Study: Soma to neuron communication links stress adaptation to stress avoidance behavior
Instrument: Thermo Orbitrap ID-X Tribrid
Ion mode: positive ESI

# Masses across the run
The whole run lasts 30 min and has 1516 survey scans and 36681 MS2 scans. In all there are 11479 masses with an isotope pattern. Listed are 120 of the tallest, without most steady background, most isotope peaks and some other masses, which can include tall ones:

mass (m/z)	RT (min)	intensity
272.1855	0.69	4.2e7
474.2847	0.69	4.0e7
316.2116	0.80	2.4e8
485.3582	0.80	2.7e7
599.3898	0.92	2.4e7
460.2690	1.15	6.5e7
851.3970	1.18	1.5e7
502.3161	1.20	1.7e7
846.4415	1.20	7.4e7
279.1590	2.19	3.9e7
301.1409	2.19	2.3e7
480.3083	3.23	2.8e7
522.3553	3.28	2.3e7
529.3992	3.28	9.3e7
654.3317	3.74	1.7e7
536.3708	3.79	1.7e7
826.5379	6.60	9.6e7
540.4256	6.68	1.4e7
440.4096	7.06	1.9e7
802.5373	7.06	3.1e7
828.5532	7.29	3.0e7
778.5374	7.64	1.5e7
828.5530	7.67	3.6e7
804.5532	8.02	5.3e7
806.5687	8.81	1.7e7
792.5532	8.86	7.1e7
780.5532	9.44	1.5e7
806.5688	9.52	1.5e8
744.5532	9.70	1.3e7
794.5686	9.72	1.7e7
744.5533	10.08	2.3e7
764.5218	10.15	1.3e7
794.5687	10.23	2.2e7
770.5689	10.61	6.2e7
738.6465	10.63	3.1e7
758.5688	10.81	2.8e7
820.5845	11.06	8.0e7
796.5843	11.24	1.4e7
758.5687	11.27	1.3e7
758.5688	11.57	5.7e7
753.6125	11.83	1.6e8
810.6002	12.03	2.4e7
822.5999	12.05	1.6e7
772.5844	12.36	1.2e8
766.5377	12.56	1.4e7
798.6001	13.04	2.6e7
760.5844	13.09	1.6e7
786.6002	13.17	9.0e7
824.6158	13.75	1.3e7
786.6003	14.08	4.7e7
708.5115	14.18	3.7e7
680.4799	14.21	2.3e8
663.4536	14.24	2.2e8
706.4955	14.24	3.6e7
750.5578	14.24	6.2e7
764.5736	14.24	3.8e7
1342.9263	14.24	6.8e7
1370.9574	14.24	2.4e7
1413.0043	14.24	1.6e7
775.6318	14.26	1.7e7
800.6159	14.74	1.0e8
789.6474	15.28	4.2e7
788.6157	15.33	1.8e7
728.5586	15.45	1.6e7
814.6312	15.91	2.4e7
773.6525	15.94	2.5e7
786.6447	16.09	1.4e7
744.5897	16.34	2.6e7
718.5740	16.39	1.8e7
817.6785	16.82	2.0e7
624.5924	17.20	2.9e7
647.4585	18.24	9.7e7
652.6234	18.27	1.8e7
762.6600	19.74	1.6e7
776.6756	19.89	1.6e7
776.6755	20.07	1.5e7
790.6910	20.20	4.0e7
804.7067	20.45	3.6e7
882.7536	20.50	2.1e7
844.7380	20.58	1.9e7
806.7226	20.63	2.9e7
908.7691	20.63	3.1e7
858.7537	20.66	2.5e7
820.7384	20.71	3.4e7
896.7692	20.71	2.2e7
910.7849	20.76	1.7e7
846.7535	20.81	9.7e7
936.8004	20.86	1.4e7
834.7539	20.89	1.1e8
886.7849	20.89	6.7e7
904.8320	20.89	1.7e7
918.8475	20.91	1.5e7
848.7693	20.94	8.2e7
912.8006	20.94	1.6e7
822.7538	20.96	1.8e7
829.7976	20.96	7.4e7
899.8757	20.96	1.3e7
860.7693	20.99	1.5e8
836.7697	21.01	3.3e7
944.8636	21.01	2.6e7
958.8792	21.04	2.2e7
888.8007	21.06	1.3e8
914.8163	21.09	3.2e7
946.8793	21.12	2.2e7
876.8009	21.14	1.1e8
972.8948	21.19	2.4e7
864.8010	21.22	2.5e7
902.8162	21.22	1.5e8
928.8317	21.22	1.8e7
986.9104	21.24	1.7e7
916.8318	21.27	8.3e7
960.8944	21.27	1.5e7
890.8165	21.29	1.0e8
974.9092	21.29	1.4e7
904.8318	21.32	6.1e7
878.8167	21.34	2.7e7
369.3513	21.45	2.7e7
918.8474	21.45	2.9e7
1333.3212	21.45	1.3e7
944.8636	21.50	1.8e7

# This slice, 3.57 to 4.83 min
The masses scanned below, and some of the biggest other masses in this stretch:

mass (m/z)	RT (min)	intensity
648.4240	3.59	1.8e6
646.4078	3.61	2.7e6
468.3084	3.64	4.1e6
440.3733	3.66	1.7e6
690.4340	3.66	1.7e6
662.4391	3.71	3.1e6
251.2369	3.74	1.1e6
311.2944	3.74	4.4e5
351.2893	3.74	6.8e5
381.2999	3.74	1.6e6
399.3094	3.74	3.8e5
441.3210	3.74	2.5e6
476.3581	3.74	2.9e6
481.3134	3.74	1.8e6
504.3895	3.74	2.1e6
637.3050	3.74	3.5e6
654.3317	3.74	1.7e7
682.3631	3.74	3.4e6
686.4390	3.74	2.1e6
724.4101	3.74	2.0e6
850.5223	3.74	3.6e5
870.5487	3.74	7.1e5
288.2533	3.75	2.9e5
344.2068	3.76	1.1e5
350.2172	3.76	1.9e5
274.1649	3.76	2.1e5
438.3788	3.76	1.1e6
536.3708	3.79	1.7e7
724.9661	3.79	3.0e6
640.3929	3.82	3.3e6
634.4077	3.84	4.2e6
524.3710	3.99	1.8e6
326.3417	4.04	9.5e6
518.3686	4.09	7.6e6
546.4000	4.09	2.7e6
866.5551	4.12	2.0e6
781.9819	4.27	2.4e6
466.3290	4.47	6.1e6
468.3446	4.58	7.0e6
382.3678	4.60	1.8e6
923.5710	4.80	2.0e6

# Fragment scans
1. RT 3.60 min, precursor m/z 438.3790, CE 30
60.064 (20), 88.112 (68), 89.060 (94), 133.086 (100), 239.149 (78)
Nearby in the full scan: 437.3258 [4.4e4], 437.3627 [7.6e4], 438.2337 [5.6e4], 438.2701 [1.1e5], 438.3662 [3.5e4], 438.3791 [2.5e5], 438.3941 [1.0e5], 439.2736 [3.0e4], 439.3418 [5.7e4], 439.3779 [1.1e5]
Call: Tentative composition C23H52NO6+. The spectrum may be mixed.
Fragment ions: 239.149 C10H23O6+

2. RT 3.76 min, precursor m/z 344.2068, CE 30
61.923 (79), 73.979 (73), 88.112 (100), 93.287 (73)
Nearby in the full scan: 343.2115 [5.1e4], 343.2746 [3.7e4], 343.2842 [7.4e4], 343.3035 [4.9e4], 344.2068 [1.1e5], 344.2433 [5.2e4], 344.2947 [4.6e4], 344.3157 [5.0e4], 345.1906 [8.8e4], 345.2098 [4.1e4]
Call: Tentative composition C17H30NO6+. Another ion of the same compound would help confirm this. Much of the strong signal is not assigned to this ion. The spectrum may be mixed.

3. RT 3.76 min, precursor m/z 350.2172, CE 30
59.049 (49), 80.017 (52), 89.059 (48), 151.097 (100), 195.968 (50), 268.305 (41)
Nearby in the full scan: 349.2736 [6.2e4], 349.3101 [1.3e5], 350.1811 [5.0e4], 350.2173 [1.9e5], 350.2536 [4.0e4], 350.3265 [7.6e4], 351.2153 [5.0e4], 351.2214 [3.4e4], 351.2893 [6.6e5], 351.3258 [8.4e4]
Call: Tentative composition C16H32NO7+. A better scan would help confirm this.

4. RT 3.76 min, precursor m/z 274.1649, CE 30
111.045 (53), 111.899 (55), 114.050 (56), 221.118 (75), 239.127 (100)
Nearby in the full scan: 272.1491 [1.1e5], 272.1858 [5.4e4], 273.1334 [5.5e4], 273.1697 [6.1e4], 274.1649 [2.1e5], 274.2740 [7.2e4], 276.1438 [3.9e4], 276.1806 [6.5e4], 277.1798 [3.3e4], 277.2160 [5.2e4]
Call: Tentative composition C13H24NO5+.

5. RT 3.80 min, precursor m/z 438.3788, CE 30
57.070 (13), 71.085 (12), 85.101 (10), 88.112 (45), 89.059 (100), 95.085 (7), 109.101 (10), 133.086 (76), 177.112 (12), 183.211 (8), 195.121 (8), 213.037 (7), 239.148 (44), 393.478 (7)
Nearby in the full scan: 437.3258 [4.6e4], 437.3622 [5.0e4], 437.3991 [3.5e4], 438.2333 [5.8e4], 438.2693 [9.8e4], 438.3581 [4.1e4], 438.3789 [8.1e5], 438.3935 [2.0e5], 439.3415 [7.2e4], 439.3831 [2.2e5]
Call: Ion formula C23H52NO6+; adduct and structure open. Likely class: Organooxygen compounds.
Fragment ions: 239.148 C10H23O6+ | 195.121 C8H19O5+ | 183.211 C13H27+ | 109.101 C8H13+ | 95.085 C7H11+ | 85.101 C6H13+ | 71.085 C5H11+ | 57.070 C4H9+

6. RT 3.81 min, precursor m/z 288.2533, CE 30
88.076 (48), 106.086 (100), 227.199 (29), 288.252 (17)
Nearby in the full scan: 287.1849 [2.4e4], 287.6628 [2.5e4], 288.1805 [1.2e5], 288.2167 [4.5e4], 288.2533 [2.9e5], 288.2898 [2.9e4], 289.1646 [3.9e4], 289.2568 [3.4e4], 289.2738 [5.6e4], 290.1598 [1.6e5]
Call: Lauryl diethanolamide, CCCCCCCCCCCC(=O)N(CCO)CCO or a close isomer (C16H33NO3, [M+H]+). Likely class: Fatty Acyls.
Fragment ions: 288.252 precursor | 227.199 C14H27O2+ loss of C2H7NO | 106.086 C4H12NO2+ | 88.076 C4H10NO+
Possible structures for C16H33NO3 [M+H]+ (probability): Lauryl diethanolamide, CCCCCCCCCCCC(=O)N(CCO)CCO (16%) | something else (84%)

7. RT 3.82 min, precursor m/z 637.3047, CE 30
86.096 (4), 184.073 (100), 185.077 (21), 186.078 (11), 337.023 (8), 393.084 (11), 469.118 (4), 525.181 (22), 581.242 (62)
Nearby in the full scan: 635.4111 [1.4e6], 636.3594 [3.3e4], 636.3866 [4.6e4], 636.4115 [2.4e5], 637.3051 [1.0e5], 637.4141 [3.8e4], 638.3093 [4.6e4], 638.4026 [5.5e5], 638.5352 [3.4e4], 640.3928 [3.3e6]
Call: The ion is best explained as C32H39F2N8O4+.
Fragment ions: 581.242 C28H31F2N8O4+ loss of C4H8 | 525.181 C24H23F2N8O4+ | 469.118 C20H15F2N8O4+ | 393.084 C17H10FN8O3+ | 86.096 C5H12N+

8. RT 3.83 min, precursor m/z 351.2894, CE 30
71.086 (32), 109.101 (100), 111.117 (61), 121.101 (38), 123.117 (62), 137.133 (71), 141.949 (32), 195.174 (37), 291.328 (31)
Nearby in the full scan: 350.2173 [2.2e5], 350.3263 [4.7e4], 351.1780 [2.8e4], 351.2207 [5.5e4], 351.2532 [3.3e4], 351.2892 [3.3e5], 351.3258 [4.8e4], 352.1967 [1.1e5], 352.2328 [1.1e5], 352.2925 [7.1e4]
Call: Ion formula C22H39O3+; adduct and structure open.
Fragment ions: 195.174 C13H23O+ | 137.133 C10H17+ | 123.117 C9H15+ | 121.101 C9H13+ | 111.117 C8H15+ | 109.101 C8H13+ | 71.086 C5H11+

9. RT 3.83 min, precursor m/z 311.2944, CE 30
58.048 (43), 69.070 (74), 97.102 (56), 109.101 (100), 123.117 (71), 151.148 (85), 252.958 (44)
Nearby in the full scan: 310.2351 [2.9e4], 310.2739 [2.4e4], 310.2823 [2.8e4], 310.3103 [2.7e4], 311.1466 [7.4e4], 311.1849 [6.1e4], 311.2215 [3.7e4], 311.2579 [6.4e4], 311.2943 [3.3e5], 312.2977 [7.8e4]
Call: Ion formula C20H39O2+; adduct and structure open.
Fragment ions: 151.148 C11H19+ | 123.117 C9H15+ | 109.101 C8H13+ | 97.102 C7H13+ | 69.070 C5H9+

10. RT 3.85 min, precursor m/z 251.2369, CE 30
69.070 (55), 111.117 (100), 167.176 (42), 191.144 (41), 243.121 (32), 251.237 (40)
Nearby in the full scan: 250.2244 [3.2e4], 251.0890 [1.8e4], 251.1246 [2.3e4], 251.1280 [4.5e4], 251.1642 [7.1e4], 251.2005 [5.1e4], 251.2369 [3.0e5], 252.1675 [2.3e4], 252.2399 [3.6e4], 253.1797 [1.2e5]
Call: Ion formula C17H31O+; adduct and structure open.
Fragment ions: 251.237 precursor | 111.117 C8H15+ | 69.070 C5H9+

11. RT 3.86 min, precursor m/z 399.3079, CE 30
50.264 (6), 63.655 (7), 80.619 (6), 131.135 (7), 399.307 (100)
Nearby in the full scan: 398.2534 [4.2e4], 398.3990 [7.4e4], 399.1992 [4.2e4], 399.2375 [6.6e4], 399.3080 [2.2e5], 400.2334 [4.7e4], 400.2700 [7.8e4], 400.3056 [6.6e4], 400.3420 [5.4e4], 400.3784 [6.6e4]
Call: Ion formula C21H44NaO5+; adduct and structure open. Another ion of the same compound would help confirm this.

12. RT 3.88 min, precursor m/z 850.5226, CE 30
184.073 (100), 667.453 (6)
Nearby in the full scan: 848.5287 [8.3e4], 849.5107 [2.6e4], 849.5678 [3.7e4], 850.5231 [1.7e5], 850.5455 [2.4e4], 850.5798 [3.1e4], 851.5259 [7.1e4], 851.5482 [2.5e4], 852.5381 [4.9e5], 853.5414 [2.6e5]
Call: Tentative composition C46H77NO11P+.
Fragment ions: 667.453 C34H68O10P+ | 184.073 C5H15NO4P+

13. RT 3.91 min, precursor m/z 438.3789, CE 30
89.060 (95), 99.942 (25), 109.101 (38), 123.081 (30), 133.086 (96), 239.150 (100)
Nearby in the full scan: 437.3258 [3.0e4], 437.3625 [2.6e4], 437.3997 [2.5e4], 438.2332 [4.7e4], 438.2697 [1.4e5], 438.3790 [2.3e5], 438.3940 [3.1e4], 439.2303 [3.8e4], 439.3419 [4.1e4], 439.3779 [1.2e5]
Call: C23H52NO6+; most likely C23H48O6 as [M+NH4]+. No structure assigned. Likely class: Organooxygen compounds.
Fragment ions: 123.081 C8H11O+ | 109.101 C8H13+
Possible structures for C23H48O6 [M+NH4]+ (probability): 2-[2-[2-[2-(2-tridecoxyethoxy)ethoxy]ethoxy]ethoxy]ethanol, CCCCCCCCCCCCCOCCOCCOCCOCCOCCO (13%) | CCCCCCCCCCCC(C)OCCOCCOCCOCCOCCO (in silico) (8%) | CCCCCCCC(CCCCC)OCCOCCOCCOCCOCCO (3%) | something else (76%)

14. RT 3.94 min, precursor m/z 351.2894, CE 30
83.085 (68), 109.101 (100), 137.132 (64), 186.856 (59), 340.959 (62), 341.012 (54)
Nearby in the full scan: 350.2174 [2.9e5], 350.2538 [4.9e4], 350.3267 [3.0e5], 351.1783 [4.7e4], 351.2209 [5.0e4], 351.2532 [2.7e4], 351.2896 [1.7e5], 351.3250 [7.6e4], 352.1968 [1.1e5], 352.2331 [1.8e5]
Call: Ion formula C22H39O3+; adduct and structure open. A better scan would help confirm this. The spectrum may be mixed.
Fragment ions: 137.132 C10H17+ | 109.101 C8H13+ | 83.085 C6H11+
Possible structures for C22H38O3 [M+H]+ (probability): 13-(3,4-dimethyl-5-propylfuran-2-yl)-tridecanoic acid, CCCc1oc(CCCCCCCCCCCCC(=O)O)c(C)c1C (15%) | 3-octadec-1-en-3-yloxolane-2,5-dione, C=CC(CCCCCCCCCCCCCCC)C1CC(=O)OC1=O (4%) | something else (81%)

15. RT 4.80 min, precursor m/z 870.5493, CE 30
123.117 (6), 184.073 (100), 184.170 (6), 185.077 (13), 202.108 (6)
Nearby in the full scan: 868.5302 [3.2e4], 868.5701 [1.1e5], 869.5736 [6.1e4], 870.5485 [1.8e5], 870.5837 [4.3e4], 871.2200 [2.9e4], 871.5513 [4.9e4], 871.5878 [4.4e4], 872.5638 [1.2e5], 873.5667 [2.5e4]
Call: Tentative composition C46H81NO12P+. A better scan would help confirm this.
Fragment ions: 184.170 C11H22NO+ | 184.073 C5H15NO4P+ | 123.117 C9H15+

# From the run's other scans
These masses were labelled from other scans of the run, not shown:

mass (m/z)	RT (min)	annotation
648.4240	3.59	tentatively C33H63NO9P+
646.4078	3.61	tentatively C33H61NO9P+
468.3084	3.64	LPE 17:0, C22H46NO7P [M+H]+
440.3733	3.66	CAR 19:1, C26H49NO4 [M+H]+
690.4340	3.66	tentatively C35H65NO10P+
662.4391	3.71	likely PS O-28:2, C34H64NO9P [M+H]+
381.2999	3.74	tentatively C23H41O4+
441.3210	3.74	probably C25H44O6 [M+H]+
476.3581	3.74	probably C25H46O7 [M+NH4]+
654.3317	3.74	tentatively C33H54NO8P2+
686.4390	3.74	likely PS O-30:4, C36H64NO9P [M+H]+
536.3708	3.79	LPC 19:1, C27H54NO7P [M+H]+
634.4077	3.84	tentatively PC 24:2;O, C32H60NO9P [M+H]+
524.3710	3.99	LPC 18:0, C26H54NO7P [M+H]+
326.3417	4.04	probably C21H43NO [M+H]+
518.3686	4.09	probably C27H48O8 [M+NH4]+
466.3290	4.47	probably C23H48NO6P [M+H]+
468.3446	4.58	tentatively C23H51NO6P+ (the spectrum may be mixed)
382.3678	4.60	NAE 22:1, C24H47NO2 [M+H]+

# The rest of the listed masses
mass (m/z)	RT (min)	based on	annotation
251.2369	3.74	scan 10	C17H31O+
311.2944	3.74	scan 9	C20H39O2+
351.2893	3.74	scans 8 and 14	C22H39O3+
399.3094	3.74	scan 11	probably C21H44NaO5+
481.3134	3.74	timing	probably [M+Na]+ of the molecule that gives 476.3581 (C25H46O7)
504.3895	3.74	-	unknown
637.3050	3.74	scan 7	C32H39F2N8O4+
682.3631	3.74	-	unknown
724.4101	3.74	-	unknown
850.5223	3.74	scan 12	tentatively C46H77NO11P+
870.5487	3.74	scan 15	tentatively C46H81NO12P+
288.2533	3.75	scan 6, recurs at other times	Lauryl diethanolamide or an isomer, C16H33NO3 [M+H]+, usually a lab contaminant (perhaps background, or a peak's tail)
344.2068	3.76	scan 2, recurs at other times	tentatively C17H30NO6+ (the spectrum may be mixed) (perhaps background, or a peak's tail)
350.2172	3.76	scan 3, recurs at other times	tentatively C16H32NO7+ (perhaps background, or a peak's tail)
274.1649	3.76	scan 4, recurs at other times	tentatively C13H24NO5+ (perhaps background, or a peak's tail)
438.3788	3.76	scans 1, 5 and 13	probably C23H48O6 [M+NH4]+
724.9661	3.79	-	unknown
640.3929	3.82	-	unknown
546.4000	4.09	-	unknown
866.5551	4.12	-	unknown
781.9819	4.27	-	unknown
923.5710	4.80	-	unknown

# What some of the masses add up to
- At 3.74 min, 2 masses probably come from one molecule, C25H46O7: 476.3581 [M+NH4]+ and 481.3134 [M+Na]+.